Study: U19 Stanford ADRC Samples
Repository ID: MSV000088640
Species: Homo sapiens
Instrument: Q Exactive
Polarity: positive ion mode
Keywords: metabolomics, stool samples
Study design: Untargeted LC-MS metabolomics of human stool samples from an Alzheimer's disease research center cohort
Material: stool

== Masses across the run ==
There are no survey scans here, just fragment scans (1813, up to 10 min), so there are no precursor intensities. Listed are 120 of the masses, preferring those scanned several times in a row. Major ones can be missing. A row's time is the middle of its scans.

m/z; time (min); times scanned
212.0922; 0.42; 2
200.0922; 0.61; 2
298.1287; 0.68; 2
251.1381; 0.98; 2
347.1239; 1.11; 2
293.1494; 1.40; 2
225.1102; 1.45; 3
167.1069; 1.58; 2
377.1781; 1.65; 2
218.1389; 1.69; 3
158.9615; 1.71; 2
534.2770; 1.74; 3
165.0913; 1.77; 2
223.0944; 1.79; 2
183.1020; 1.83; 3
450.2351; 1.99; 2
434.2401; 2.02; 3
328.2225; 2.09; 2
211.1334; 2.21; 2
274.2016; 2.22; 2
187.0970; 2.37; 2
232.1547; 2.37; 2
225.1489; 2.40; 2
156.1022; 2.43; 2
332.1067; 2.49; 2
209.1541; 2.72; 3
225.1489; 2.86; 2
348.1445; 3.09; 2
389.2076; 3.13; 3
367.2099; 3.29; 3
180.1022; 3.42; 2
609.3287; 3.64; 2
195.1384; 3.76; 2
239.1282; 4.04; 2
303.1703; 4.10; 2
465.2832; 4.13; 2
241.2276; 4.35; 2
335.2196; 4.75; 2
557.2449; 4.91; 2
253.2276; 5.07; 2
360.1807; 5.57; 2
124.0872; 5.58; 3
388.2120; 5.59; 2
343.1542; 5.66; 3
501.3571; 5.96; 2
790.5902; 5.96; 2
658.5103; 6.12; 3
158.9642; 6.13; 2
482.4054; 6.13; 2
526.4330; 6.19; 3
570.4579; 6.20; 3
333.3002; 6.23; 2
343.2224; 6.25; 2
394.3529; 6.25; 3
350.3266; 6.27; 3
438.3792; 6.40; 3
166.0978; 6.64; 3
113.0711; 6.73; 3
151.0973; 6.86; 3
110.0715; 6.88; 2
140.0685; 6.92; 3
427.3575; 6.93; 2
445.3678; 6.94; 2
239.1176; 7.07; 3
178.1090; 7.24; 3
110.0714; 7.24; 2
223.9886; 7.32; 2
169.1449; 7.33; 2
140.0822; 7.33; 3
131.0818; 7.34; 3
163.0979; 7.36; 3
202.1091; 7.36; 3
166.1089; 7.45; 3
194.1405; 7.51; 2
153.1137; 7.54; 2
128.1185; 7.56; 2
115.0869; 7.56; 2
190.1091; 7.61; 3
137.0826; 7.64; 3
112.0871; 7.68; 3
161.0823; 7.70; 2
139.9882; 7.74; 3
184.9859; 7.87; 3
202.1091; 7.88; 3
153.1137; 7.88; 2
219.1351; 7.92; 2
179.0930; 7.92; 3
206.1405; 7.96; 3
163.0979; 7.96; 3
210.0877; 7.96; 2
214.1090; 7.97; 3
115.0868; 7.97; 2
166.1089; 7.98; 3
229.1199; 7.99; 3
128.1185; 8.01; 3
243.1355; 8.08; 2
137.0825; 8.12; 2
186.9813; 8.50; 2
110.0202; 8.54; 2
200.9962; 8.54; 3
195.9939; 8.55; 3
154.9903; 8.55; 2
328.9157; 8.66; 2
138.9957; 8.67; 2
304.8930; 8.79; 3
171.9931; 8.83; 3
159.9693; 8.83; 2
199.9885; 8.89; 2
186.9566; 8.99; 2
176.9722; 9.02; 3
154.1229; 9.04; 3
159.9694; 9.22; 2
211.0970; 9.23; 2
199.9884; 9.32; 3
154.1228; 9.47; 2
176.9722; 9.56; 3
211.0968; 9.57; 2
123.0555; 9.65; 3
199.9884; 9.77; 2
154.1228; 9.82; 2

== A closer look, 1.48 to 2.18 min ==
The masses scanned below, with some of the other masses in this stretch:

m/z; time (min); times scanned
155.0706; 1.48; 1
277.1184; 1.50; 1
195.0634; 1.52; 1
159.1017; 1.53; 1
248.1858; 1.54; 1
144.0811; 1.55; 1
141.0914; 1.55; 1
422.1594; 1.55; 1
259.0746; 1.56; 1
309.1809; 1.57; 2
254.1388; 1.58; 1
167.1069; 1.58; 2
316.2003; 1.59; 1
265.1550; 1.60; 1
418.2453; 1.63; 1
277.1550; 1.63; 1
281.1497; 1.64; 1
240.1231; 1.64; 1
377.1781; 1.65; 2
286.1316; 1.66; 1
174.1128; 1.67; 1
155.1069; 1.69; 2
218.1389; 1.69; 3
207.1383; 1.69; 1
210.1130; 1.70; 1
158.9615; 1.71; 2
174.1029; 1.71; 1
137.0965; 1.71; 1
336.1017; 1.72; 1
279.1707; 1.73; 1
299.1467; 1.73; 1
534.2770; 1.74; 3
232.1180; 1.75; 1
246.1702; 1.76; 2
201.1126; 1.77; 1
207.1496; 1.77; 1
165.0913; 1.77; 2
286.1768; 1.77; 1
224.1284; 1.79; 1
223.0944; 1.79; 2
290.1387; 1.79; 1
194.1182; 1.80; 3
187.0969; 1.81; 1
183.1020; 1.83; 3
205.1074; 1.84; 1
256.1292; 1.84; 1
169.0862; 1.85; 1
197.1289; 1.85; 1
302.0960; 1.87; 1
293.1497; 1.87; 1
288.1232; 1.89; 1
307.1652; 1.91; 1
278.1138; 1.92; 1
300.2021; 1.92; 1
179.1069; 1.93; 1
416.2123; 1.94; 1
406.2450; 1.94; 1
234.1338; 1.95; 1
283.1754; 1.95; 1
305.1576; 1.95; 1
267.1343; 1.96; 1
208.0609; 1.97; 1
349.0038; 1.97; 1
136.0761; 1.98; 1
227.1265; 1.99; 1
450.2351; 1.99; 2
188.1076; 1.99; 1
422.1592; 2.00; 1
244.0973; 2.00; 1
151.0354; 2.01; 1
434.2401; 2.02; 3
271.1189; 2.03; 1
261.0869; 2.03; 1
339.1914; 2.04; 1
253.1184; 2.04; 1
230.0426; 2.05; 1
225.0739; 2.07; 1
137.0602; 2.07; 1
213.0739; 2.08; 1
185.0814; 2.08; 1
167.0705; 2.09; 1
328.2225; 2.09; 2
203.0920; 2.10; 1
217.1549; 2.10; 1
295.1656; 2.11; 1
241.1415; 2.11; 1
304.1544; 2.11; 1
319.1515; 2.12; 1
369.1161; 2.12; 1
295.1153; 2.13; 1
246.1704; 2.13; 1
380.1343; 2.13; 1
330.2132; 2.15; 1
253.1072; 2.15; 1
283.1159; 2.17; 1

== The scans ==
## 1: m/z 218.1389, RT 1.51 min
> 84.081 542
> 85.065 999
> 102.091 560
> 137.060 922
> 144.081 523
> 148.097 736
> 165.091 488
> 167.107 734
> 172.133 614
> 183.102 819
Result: Ion formula C10H20NO4+; adduct and structure open. (p = 1.00).
Fragment ions: m/z 183.102 C10H15O3+ (H2O + NH3 lost) | m/z 172.133 C9H18NO2+ (CH2O2 lost) | m/z 165.091 C10H13O2+ (2 H2O + NH3 lost) | m/z 148.097 C6H14NO3+ (C4H6O lost) | m/z 137.060 C8H9O2+ | m/z 102.091 C5H12NO+ (C5H8O3 lost) | m/z 85.065 C5H9O+ (C5H11NO3 lost) | m/z 84.081 C5H10N+ (C5H10O4 lost)

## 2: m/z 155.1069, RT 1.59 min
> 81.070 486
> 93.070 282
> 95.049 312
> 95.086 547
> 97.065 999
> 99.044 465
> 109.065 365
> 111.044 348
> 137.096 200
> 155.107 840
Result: Ion formula C9H15O2+; adduct and structure open. (p = 1.00).
Fragment ions: m/z 155.107 C9H15O2+ (precursor) | m/z 137.096 C9H13O+ (H2O lost) | m/z 111.044 C6H7O2+ (C3H8 lost) | m/z 109.065 C7H9O+ (C2H6O lost) | m/z 99.044 C5H7O2+ (C4H8 lost) | m/z 97.065 C6H9O+ (C3H6O lost) | m/z 95.086 C7H11+ (C2H4O2 lost) | m/z 95.049 C6H7O+ (C3H8O lost) | m/z 93.070 C7H9+ (C2H6O2 lost) | m/z 81.070 C6H9+ (C3H6O2 lost)

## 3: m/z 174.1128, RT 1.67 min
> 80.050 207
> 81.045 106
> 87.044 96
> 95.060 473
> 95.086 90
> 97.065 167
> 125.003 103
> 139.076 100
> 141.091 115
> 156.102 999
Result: Losses from the precursor: H2O to 156.102, H2O + NH3 to 139.076. Small ions: 156.102 C8H14NO2+, 141.091 C8H13O2+, 97.065 C6H9O+, 95.086 C7H11+, 95.060 C5H7N2+, 87.044 C4H7O2+.

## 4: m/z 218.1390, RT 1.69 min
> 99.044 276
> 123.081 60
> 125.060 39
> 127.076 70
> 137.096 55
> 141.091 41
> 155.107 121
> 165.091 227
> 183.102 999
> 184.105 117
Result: Ion C10H20NO4+, likely [M+NH4]+ of C10H16O4; structure open. (p = 0.99).
Candidates for C10H16O4 [M+NH4]+, with the chance of each: 6,9-dioxo-decanoic acid, CC(=O)CCC(=O)CCCCC(=O)O (18%) | not listed (82%)
Fragment ions: m/z 183.102 C10H15O3+ (H2O + NH3 lost) | m/z 165.091 C10H13O2+ (2 H2O + NH3 lost) | m/z 155.107 C9H15O2+ (CH5NO2 lost) | m/z 141.091 C8H13O2+ (C2H7NO2 lost) | m/z 137.096 C9H13O+ | m/z 127.076 C7H11O2+ (C3H9NO2 lost) | m/z 123.081 C8H11O+ | m/z 99.044 C5H7O2+ (C5H13NO2 lost)

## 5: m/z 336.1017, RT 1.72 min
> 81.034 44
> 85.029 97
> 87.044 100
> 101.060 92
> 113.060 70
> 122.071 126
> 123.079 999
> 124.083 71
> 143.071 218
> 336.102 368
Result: Ion formula probably C15H18N3O4S+. (p = 0.63).
Candidates for C15H17N3O4S [M+H]+, with the chance of each: Cc1nn(CC(=O)O)c(C)c1NS(=O)(=O)C=Cc1ccccc1 (14%) | ethyl 4-[(2,3-diaminophenyl)sulfamoyl]benzoate, CCOC(=O)c1ccc(S(=O)(=O)Nc2cccc(N)c2N)cc1 (7%) | CN(Cc1ncccn1)S(=O)(=O)CC1COc2ccccc2O1 (3%) | not listed (76%)
Fragment ions: m/z 336.102 C15H18N3O4S+ (precursor) | m/z 143.071 C7H11O3+ (C8H7N3OS lost) | m/z 123.079 C6H9N3+• | m/z 122.071 C6H8N3+ | m/z 113.060 C6H9O2+ | m/z 101.060 C5H9O2+ | m/z 87.044 C4H7O2+ | m/z 85.029 C4H5O2+ | m/z 81.034 C5H5O+

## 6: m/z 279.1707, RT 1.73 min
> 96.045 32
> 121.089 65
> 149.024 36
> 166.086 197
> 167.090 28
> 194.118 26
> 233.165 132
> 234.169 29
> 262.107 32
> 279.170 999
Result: Ion C15H23N2O3+, likely [M+H]+ of C15H22N2O3; structure open. (p = 0.82). Class: Carboxylic acids and derivatives.
Fragment ions: m/z 279.170 C15H23N2O3+ (precursor) | m/z 233.165 C14H21N2O+ (CH2O2 lost) | m/z 194.118 C11H16NO2+ (C4H7NO lost) | m/z 166.086 C9H12NO2+ (C6H11NO lost) | m/z 149.024 C8H5O3+ (C7H18N2 lost) | m/z 121.089 C8H11N+• | m/z 96.045 C5H6NO+ (C10H17NO2 lost)

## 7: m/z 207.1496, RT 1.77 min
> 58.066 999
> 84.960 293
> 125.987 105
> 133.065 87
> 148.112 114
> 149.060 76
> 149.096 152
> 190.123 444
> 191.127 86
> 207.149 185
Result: Ion C12H19N2O+, likely [M+H]+ of C12H18N2O; structure open. (p = 0.89).
Candidates for C12H18N2O [M+H]+, with the chance of each: Norlidocaine, CCNCC(=O)Nc1c(C)cccc1C (27%) | not listed (73%)
Fragment ions: m/z 207.149 C12H19N2O+ (precursor) | m/z 190.123 C12H16NO+ (NH3 lost) | m/z 149.096 C10H13O+ (C2H6N2 lost) | m/z 148.112 C10H14N+ (C2H5NO lost) | m/z 133.065 C9H9O+ (C3H10N2 lost) | m/z 58.066 C3H8N+ (C9H11NO lost)

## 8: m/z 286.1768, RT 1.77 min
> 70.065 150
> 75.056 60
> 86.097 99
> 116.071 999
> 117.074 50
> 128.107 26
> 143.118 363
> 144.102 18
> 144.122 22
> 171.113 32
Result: Ion C13H24N3O4+, likely [M+H]+ of C13H23N3O4; structure open. (p = 0.97).
Candidates for C13H23N3O4 [M+H]+, with the chance of each: Ala-Val-Pro, CC(N)C(=O)NC(C(=O)N1CCCC1C(=O)O)C(C)C (51%) | Val-Ala-Pro, CC(NC(=O)C(N)C(C)C)C(=O)N1CCCC1C(=O)O (4%) | CC(C)CC(N)C(=O)NCC(=O)N1CCCC1C(=O)O (4%) | not listed (41%)
Fragment ions: m/z 143.118 C7H15N2O+ (C6H9NO3 lost) | m/z 116.071 C5H10NO2+ (C8H14N2O2 lost) | m/z 86.097 C5H12N+ | m/z 75.056 C2H7N2O+ | m/z 70.065 C4H8N+

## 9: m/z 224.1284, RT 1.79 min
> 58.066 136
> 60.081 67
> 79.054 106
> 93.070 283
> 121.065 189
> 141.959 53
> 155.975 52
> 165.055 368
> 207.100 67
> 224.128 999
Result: Ion formula C12H18NO3+; adduct and structure open. (p = 1.00).
Fragment ions: m/z 224.128 C12H18NO3+ (precursor) | m/z 165.055 C9H9O3+ (C3H9N lost) | m/z 121.065 C8H9O+ (C4H9NO2 lost) | m/z 93.070 C7H9+ (C5H9NO3 lost) | m/z 79.054 C6H7+ (C6H11NO3 lost) | m/z 60.081 C3H10N+ (C9H8O3 lost) | m/z 58.066 C3H8N+ (C9H10O3 lost)

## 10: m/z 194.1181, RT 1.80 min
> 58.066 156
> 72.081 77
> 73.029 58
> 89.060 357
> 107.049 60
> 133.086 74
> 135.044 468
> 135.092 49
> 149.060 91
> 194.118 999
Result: Ion formula C11H16NO2+; adduct and structure open. (p = 0.99).
Candidates, with the chance of each: (3-carboxyphenyl)methyl-trimethylazanium, C[N+](C)(C)Cc1cccc(C(=O)O)c1 as [M]+ (22%) | (4-carboxyphenyl)methyl-trimethylazanium, C[N+](C)(C)Cc1ccc(C(=O)O)cc1 as [M]+ (17%) | 1,3-Benzodioxolylbutanamine, CCC(N)Cc1ccc2c(c1)OCO2 as [M+H]+ (11%) | C[N+](C)(C)CC(=O)c1ccc(O)cc1 as [M]+ (in silico) (3%) | not listed (47%)
Fragment ions: m/z 194.118 C11H16NO2+ (precursor) | m/z 149.060 C9H9O2+ (C2H7N lost) | m/z 135.044 C8H7O2+ (C3H9N lost) | m/z 107.049 C7H7O+ (C4H9NO lost) | m/z 73.029 C3H5O2+ (C8H11N lost) | m/z 72.081 C4H10N+ (C7H6O2 lost) | m/z 58.066 C3H8N+ (C8H8O2 lost)

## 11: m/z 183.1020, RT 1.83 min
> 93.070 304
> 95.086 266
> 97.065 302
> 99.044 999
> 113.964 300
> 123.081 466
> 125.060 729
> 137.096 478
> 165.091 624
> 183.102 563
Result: Ion formula C10H15O3+; adduct and structure open. (p = 1.00).
Fragment ions: m/z 183.102 C10H15O3+ (precursor) | m/z 165.091 C10H13O2+ (H2O lost) | m/z 137.096 C9H13O+ (CH2O2 lost) | m/z 125.060 C7H9O2+ (C3H6O lost) | m/z 123.081 C8H11O+ (C2H4O2 lost) | m/z 99.044 C5H7O2+ (C5H8O lost) | m/z 97.065 C6H9O+ (C4H6O2 lost) | m/z 95.086 C7H11+ (C3H4O3 lost) | m/z 93.070 C7H9+ (C3H6O3 lost)

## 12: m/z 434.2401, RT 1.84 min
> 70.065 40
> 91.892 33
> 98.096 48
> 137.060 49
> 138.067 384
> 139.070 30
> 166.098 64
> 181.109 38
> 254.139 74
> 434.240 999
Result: Ion C21H32N5O5+, likely [M+H]+ of C21H31N5O5; structure open. (p = 0.93). Class: Diazinanes.
Candidates for C21H31N5O5 [M+H]+, with the chance of each: O=C1CC2(CCC(O)C2)C(O)C(=O)N1CCCCN1CCN(c2ncc(O)cn2)CC1 (in silico) (11%) | not listed (89%)
Fragment ions: m/z 434.240 C21H32N5O5+ (precursor) | m/z 254.139 C13H20NO4+ (C8H12N4O lost) | m/z 181.109 C8H13N4O+ | m/z 166.098 C8H12N3O+ | m/z 138.067 C6H8N3O+ | m/z 137.060 C8H9O2+ | m/z 98.096 C6H12N+ | m/z 70.065 C4H8N+

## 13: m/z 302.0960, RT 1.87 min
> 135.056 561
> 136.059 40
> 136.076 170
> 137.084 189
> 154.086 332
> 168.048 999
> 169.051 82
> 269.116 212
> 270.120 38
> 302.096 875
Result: [M+H]+ of C15H15N3O2S; best candidate, uncertain: Cc1c[nH]c(CSc2nc3ccc(O)cc3[nH]2)c(C)c1=O. (p = 0.58).
Candidates for C15H15N3O2S [M+H]+, with the chance of each: Cc1c[nH]c(CSc2nc3ccc(O)cc3[nH]2)c(C)c1=O (58%) | COc1ccnc(CSc2nc3c(O)cccc3[nH]2)c1C (in silico) (4%) | not listed (38%)
Fragment ions: m/z 302.096 C15H16N3O2S+ (precursor) | m/z 269.116 C15H15N3O2+• | m/z 168.048 C8H10NOS+ (C7H6N2O lost) | m/z 154.086 C8H12NO2+ (C7H4N2S lost) | m/z 137.084 C8H11NO+• | m/z 136.076 C8H10NO+ (C7H6N2OS lost) | m/z 135.056 C7H7N2O+ (C8H9NOS lost)

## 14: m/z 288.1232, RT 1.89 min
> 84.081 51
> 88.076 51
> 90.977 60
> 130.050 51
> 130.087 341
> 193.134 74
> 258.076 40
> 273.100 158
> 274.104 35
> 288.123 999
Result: Ion formula C16H18NO4+; adduct and structure open. This scan alone may not settle the call. (p = 0.92).
Candidates for C16H17NO4 [M+H]+, with the chance of each: 1,2,5,8-tetramethoxy-9H-carbazole, COc1ccc2c([nH]c3c(OC)ccc(OC)c32)c1OC (5%) | COc1c(O)ccc2c3c(c(=O)n(C)c12)C=CC(C)(C)O3 (4%) | 7,8-dimethoxy-2,2-dimethyl-6H-pyrano[3,2-c]quinolin-5-one, COc1ccc2c3c(c(=O)[nH]c2c1OC)C=CC(C)(C)O3 (3%) | not listed (88%)
Fragment ions: m/z 288.123 C16H18NO4+ (precursor) | m/z 273.100 C15H15NO4+• | m/z 258.076 C14H12NO4+ (C2H6 lost) | m/z 130.087 C6H12NO2+ (C10H6O2 lost) | m/z 130.050 C5H8NO3+ (C11H10O lost) | m/z 88.076 C4H10NO+ | m/z 84.081 C5H10N+

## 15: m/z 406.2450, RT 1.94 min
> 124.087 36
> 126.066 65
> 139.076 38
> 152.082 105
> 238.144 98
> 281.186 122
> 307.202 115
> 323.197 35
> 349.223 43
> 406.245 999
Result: Ion C20H32N5O4+, likely [M+H]+ of C20H31N5O4; structure open. (p = 0.76).
Fragment ions: m/z 406.245 C20H32N5O4+ (precursor) | m/z 349.223 C18H29N4O3+ (C2H3NO lost) | m/z 323.197 C17H27N2O4+ (C3H5N3 lost) | m/z 307.202 C17H27N2O3+ (C3H5N3O lost) | m/z 281.186 C15H25N2O3+ (C5H7N3O lost) | m/z 238.144 C13H20NO3+ (C7H12N4O lost) | m/z 152.082 C7H10N3O+ | m/z 139.076 C8H11O2+ | m/z 126.066 C5H8N3O+ | m/z 124.087 C6H10N3+

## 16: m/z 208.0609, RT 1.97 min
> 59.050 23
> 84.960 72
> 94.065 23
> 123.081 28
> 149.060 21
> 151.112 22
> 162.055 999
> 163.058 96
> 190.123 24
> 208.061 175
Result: Ion C10H10NO4+, likely [M+H]+ of C10H9NO4; structure open. (p = 0.89).
Fragment ions: m/z 208.061 C10H10NO4+ (precursor) | m/z 162.055 C9H8NO2+ (CH2O2 lost)

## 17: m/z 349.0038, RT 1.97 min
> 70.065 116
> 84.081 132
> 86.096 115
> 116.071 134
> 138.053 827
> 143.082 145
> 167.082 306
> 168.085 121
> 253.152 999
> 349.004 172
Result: Ion formula probably C11H10N4NaO4S2+. Another ion of the same compound would help confirm this.

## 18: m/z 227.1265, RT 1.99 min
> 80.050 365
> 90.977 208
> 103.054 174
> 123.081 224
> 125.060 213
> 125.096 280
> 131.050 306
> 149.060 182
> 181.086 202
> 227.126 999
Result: Small ions: 125.096 C8H13O+, 125.060 C7H9O2+, 123.081 C8H11O+, 80.050 C5H6N+.

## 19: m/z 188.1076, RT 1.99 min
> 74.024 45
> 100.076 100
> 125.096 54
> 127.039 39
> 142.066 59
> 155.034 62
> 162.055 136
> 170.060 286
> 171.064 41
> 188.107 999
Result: Ion formula probably C12H14NO+. The call may need more than this one scan.

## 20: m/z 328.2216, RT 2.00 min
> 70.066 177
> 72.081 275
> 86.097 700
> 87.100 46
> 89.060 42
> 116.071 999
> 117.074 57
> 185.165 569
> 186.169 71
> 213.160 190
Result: Ion C16H30N3O4+, likely [M+H]+ of C16H29N3O4; structure open. (p = 0.99). Class: Carboxylic acids and derivatives.
Candidates for C16H29N3O4 [M+H]+, with the chance of each: Ile-Val-Pro, CCC(C)C(N)C(=O)NC(C(=O)N1CCCC1C(=O)O)C(C)C (10%) | Val-Ile-Pro, CCC(C)C(NC(=O)C(N)C(C)C)C(=O)N1CCCC1C(=O)O (8%) | Leu-Val-Pro, CC(C)CC(N)C(=O)NC(C(=O)N1CCCC1C(=O)O)C(C)C (6%) | Val-Leu-Pro, CC(C)CC(NC(=O)C(N)C(C)C)C(=O)N1CCCC1C(=O)O (4%) | not listed (72%)
Fragment ions: m/z 213.160 C11H21N2O2+ (C5H9NO2 lost) | m/z 185.165 C10H21N2O+ (C6H9NO3 lost) | m/z 116.071 C5H10NO2+ | m/z 86.097 C5H12N+ | m/z 72.081 C4H10N+ | m/z 70.066 C4H8N+

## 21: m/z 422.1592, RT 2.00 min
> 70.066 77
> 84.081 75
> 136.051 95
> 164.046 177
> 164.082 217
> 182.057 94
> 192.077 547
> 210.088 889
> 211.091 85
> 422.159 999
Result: [M+H]+ of C19H24ClN5O4; best candidate, uncertain: O=c1n(CCCN2CCN(c3ccc(O)c(Cl)c3)CC2)nc2n1C=CC(O)C2O. (p = 0.62). Class: Diazinanes.
Candidates for C19H24ClN5O4 [M+H]+, with the chance of each: O=c1n(CCCN2CCN(c3ccc(O)c(Cl)c3)CC2)nc2n1C=CC(O)C2O (62%) | not listed (38%)
Fragment ions: m/z 422.159 C19H25ClN5O4+ (precursor) | m/z 210.088 C9H12N3O3+ | m/z 192.077 C9H10N3O2+ | m/z 182.057 C7H8N3O3+ | m/z 164.082 C8H10N3O+ | m/z 164.046 C7H6N3O2+ | m/z 136.051 C6H6N3O+ | m/z 84.081 C5H10N+ | m/z 70.066 C4H8N+

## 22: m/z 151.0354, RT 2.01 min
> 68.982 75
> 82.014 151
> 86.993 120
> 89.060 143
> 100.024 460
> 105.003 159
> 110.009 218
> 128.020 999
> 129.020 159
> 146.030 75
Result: Likely magnesium adduct ion: MgC5H7N2O2+. (p = 0.79)

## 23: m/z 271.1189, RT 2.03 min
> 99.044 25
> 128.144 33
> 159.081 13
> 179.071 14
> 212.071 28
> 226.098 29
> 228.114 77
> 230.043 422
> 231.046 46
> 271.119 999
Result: Losses from the precursor: HNCO to 228.114. Small ions: 99.044 C5H7O2+.

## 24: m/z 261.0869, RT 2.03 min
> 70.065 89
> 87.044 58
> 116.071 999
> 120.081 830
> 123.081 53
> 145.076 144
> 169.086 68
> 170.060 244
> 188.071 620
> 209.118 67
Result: Ion C13H13N2O4+, likely [M+H]+ of C13H12N2O4; structure open. (p = 0.93).
Candidates for C13H12N2O4 [M+H]+, with the chance of each: O=C(O)C1Cc2c([nH]c3ccccc23)C(C(=O)O)N1 (49%) | not listed (51%)
Fragment ions: m/z 188.071 C11H10NO2+ (C2H3NO2 lost) | m/z 170.060 C11H8NO+ (C2H5NO3 lost) | m/z 145.076 C9H9N2+ (C4H4O4 lost) | m/z 120.081 C8H10N+ (C5H3NO4 lost) | m/z 87.044 C4H7O2+ (C9H6N2O2 lost) | m/z 70.065 C4H8N+ (C9H5NO4 lost)

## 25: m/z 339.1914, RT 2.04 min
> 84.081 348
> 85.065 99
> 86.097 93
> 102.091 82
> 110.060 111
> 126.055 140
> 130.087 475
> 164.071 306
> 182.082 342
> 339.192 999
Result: Ion C17H27N2O5+, likely [M+H]+ of C17H26N2O5; structure open. (p = 0.72).
Fragment ions: m/z 339.192 C17H27N2O5+ (precursor) | m/z 182.082 C9H12NO3+ (C8H15NO2 lost) | m/z 164.071 C9H10NO2+ (C8H17NO3 lost) | m/z 130.087 C6H12NO2+ | m/z 126.055 C6H8NO2+ | m/z 110.060 C6H8NO+ | m/z 102.091 C5H12NO+ | m/z 86.097 C5H12N+ | m/z 85.065 C5H9O+ | m/z 84.081 C5H10N+

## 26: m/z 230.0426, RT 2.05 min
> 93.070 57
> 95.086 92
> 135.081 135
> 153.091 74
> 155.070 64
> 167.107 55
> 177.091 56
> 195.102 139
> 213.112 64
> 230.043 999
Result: Appears at about the same time as scan 16, and the two masses fit one molecule, C10H9NO4, as [M+H]+ there and [M+Na]+ here. That would make the ion C10H9NNaO4+.

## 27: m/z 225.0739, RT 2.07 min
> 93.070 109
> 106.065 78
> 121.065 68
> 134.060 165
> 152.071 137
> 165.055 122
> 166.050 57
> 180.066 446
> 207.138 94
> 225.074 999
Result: Ion C9H14NaO5+, likely [M+Na]+ of C9H14O5; structure open.

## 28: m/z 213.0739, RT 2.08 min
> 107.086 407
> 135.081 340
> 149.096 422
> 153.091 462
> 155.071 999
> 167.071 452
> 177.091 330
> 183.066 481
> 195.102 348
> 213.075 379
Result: No annotation.

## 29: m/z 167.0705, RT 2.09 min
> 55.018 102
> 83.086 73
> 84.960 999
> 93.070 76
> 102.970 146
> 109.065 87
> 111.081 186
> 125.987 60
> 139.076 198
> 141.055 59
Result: Ion formula C9H11O3+; adduct and structure open. Some main peaks are unassigned, so the spectrum may be mixed.

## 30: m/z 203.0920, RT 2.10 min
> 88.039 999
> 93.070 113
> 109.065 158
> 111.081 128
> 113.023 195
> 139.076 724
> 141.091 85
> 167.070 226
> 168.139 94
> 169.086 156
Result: Appears at about the same time as scan 27, and the two masses fit one molecule, C9H14O5, as [M+Na]+ there and [M+H]+ here. So this ion is probably C9H15O5+.
Fragment ions: m/z 167.070 C9H11O3+ (2 H2O lost) | m/z 141.091 C8H13O2+ (CH2O3 lost) | m/z 139.076 C8H11O2+ (CH2O2 + H2O lost) | m/z 113.023 C5H5O3+ (C4H10O2 lost) | m/z 111.081 C7H11O+ (C2H4O4 lost) | m/z 109.065 C7H9O+ (C2H6O4 lost) | m/z 93.070 C7H9+ (C2H6O5 lost)

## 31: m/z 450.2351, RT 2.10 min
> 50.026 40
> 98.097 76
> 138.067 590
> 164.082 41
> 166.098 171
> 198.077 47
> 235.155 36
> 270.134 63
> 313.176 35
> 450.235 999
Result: Small ions: 166.098 C8H12N3O+, 138.067 C6H8N3O+, 98.097 C6H12N+. Candidate ion formulas, none certain: C21H32N5O6+, score 0.11.

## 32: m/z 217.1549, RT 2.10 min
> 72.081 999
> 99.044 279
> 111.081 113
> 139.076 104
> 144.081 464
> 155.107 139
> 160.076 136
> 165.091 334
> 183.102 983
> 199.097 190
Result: Ion C10H21N2O3+, likely [M+H]+ of C10H20N2O3; structure open. Some main peaks are unassigned, so the spectrum may be mixed.

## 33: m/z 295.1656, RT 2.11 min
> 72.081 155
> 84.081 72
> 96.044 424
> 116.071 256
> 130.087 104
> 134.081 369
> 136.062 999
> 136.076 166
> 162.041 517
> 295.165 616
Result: Ion formula C15H23N2O4+; adduct and structure open.

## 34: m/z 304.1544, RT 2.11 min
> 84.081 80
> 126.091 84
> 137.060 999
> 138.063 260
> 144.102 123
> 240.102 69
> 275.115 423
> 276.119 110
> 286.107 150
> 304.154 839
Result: Ion C17H22NO4+, likely [M+H]+ of C17H21NO4; structure open. (p = 0.76).
Fragment ions: m/z 304.154 C17H22NO4+ (precursor) | m/z 275.115 C15H17NO4+• | m/z 240.102 C15H14NO2+ | m/z 144.102 C7H14NO2+ (C10H8O2 lost) | m/z 137.060 C8H9O2+ (C9H13NO2 lost) | m/z 126.091 C7H12NO+ (C10H10O3 lost) | m/z 84.081 C5H10N+

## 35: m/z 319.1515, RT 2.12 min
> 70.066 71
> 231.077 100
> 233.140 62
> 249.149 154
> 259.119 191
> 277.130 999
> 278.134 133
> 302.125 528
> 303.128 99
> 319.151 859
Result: Ion formula probably C14H19N6O3+. This scan alone may not settle the call. (p = 0.75).
Fragment ions: m/z 319.151 C14H19N6O3+ (precursor) | m/z 302.125 C14H16N5O3+ (NH3 lost) | m/z 277.130 C13H17N4O3+ (CH2N2 lost) | m/z 259.119 C13H15N4O2+ (CH4N2O lost) | m/z 249.149 C13H19N3O2+• | m/z 233.140 C12H17N4O+ (C2H2N2O2 lost) | m/z 231.077 C12H11N2O3+ (C2H8N4 lost) | m/z 70.066 C4H8N+

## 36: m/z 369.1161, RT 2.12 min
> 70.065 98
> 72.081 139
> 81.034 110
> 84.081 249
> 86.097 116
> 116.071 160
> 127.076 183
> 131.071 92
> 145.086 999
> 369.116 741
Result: Small ions: 145.086 C7H13O3+, 131.071 C6H11O3+, 127.076 C7H11O2+, 116.071 C5H10NO2+, 86.097 C5H12N+, 84.081 C5H10N+, 81.034 C5H5O+, 72.081 C4H10N+, 70.065 C4H8N+. Commonly read as 84.081 (lysine or pipecolate immonium), though other structures fit. Candidate ion formulas, none certain: C12H21N2O11+, score 0.11.

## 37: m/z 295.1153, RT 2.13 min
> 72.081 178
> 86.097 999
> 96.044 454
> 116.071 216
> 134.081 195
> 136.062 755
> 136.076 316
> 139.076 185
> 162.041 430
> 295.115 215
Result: Ion C11H15N6O4+, likely [M+H]+ of C11H14N6O4; structure open. (p = 0.74).
Fragment ions: m/z 295.115 C11H15N6O4+ (precursor) | m/z 162.041 C6H4N5O+ (C5H11NO3 lost) | m/z 136.076 C8H10NO+ (C3H5N5O3 lost) | m/z 136.062 C5H6N5+ (C6H9NO4 lost) | m/z 134.081 C5H12NO3+ (C6H3N5O lost) | m/z 116.071 C5H10NO2+ (C6H5N5O2 lost) | m/z 96.044 C5H6NO+ (C6H9N5O3 lost) | m/z 86.097 C5H12N+ | m/z 72.081 C4H10N+

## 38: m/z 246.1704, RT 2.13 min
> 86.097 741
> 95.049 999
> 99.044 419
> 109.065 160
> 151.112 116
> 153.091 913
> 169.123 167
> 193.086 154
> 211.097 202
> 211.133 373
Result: Ion formula C12H24NO4+; adduct and structure open. (p = 1.00).
Fragment ions: m/z 211.133 C12H19O3+ (H2O + NH3 lost) | m/z 169.123 C10H17O2+ (C2H7NO2 lost) | m/z 153.091 C9H13O2+ | m/z 151.112 C10H15O+ | m/z 109.065 C7H9O+ | m/z 99.044 C5H7O2+ (C7H17NO2 lost) | m/z 95.049 C6H7O+

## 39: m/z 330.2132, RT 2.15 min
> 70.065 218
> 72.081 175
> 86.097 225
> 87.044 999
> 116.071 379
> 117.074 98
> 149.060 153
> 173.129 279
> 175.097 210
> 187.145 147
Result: Ion formula probably C14H28N5O4+. The call may need more than this one scan. (p = 0.63).
Fragment ions: m/z 187.145 C9H19N2O2+ (C5H9N3O2 lost) | m/z 175.097 C8H15O4+ (C6H13N5 lost) | m/z 173.129 C8H17N2O2+ (C6H11N3O2 lost) | m/z 149.060 C9H9O2+ | m/z 116.071 C5H10NO2+ | m/z 87.044 C4H7O2+ | m/z 86.097 C5H12N+ | m/z 72.081 C4H10N+ | m/z 70.065 C4H8N+

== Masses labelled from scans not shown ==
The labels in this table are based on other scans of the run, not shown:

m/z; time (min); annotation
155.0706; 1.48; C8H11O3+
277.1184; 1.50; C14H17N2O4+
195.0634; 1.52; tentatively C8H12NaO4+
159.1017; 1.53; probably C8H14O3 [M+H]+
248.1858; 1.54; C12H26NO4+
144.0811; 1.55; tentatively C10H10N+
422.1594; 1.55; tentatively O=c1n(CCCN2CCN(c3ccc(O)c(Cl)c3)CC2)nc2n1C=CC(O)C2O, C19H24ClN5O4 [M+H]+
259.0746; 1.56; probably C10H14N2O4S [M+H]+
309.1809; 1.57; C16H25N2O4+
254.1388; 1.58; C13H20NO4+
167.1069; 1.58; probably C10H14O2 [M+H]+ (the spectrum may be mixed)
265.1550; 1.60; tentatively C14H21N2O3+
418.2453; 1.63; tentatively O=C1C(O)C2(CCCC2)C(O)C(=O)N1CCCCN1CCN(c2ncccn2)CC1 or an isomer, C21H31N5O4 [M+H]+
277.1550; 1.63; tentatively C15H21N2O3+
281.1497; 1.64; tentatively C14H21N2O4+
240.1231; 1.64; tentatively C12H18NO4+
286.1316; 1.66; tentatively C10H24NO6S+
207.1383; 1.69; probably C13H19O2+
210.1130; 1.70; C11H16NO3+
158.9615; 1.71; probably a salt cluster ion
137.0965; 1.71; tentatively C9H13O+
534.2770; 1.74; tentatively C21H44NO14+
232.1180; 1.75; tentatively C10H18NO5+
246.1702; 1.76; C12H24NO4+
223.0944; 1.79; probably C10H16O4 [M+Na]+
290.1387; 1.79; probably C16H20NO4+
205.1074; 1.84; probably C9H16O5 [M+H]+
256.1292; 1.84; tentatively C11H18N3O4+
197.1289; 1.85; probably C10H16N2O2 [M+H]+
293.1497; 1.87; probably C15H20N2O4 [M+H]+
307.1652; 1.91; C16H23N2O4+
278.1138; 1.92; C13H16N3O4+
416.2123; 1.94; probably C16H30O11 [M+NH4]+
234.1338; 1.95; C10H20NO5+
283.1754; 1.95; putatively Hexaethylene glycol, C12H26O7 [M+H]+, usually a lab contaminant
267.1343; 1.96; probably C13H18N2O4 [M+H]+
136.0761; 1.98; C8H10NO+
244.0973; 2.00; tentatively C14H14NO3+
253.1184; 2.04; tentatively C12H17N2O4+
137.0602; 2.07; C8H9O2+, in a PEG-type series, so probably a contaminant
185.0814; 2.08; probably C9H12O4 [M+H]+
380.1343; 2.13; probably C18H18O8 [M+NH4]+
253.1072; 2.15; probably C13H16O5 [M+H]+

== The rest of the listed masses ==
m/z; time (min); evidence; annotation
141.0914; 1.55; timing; probably [M+H-H2O]+ of the molecule that gives 159.1017 (C8H14O3)
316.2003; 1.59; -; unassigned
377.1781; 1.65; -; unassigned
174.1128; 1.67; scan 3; unassigned
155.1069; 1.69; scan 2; C9H15O2+
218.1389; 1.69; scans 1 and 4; probably C10H16O4 [M+NH4]+
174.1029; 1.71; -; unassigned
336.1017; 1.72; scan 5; tentatively C15H18N3O4S+
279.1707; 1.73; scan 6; probably C15H22N2O3 [M+H]+
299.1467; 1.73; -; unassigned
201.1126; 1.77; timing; probably [M+H]+ of the molecule that gives 218.1389 (C10H16O4)
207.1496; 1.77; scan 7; probably C12H18N2O [M+H]+
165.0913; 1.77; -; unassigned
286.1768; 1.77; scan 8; probably C13H23N3O4 [M+H]+
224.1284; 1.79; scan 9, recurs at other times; C12H18NO3+ (perhaps background, or a peak's tail)
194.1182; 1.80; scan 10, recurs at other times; C11H16NO2+ (perhaps background, or a peak's tail)
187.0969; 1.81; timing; probably [M+H-H2O]+ of the molecule that gives 205.1074 (C9H16O5)
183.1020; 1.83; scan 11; C10H15O3+
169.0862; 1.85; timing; probably [M+H-2H2O]+ of the molecule that gives 205.1074 (C9H16O5)
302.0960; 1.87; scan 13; tentatively Cc1c[nH]c(CSc2nc3ccc(O)cc3[nH]2)c(C)c1=O, C15H15N3O2S [M+H]+
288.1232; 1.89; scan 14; probably C16H18NO4+
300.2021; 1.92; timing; probably [M+NH4]+ of the molecule that gives 283.1754 (putatively Hexaethylene glycol), usually a lab contaminant
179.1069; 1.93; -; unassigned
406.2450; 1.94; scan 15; probably C20H31N5O4 [M+H]+
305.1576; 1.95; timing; probably [M+Na]+ of the molecule that gives 283.1754 (putatively Hexaethylene glycol), usually a lab contaminant
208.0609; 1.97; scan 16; probably C10H9NO4 [M+H]+
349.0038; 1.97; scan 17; tentatively C11H10N4NaO4S2+
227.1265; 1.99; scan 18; unassigned
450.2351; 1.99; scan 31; unassigned
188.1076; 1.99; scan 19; tentatively C12H14NO+
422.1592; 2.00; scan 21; tentatively O=c1n(CCCN2CCN(c3ccc(O)c(Cl)c3)CC2)nc2n1C=CC(O)C2O, C19H24ClN5O4 [M+H]+
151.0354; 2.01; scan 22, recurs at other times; probably a magnesium adduct ion (perhaps background, or a peak's tail)
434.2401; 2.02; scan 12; probably C21H31N5O5 [M+H]+
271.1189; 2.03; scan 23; unassigned
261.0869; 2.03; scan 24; probably C13H12N2O4 [M+H]+
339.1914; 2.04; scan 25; probably C17H26N2O5 [M+H]+
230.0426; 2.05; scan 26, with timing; probably [M+Na]+ of the molecule that gives 208.0609 (C10H9NO4)
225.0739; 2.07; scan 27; probably C9H14O5 [M+Na]+
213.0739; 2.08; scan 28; unassigned
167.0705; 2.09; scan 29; probably C9H11O3+ (the spectrum may be mixed)
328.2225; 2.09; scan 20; probably C16H29N3O4 [M+H]+
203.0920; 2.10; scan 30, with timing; probably [M+H]+ of the molecule that gives 225.0739 (C9H14O5)
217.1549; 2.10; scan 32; probably C10H20N2O3 [M+H]+ (the spectrum may be mixed)
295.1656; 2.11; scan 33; probably C15H23N2O4+
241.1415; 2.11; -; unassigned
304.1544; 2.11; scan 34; probably C17H21NO4 [M+H]+
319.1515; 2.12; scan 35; tentatively C14H19N6O3+
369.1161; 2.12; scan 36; unassigned
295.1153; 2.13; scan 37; probably C11H14N6O4 [M+H]+
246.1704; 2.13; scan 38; C12H24NO4+
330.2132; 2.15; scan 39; tentatively C14H28N5O4+
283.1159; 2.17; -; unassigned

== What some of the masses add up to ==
- At 1.53 min, 2 masses probably come from one molecule, C8H14O3: 159.1017 [M+H]+ and 141.0914 [M+H-H2O]+.
- At 1.69 min, 2 masses probably come from one molecule, C10H16O4: 218.1389 [M+NH4]+ and 201.1126 [M+H]+.
- At 1.84 min, 3 masses probably come from one molecule, C9H16O5: 205.1074 [M+H]+, 187.0969 [M+H-H2O]+ and 169.0862 [M+H-2H2O]+.
- At 1.95 min, 3 masses probably come from one molecule, putatively Hexaethylene glycol (C12H26O7), usually a lab contaminant: 283.1754 [M+H]+, 305.1576 [M+Na]+ and 300.2021 [M+NH4]+.
- At 1.97 min, 2 masses probably come from one molecule, C10H9NO4: 208.0609 [M+H]+ and 230.0426 [M+Na]+.
- At 2.07 min, 2 masses probably come from one molecule, C9H14O5: 225.0739 [M+Na]+ and 203.0920 [M+H]+.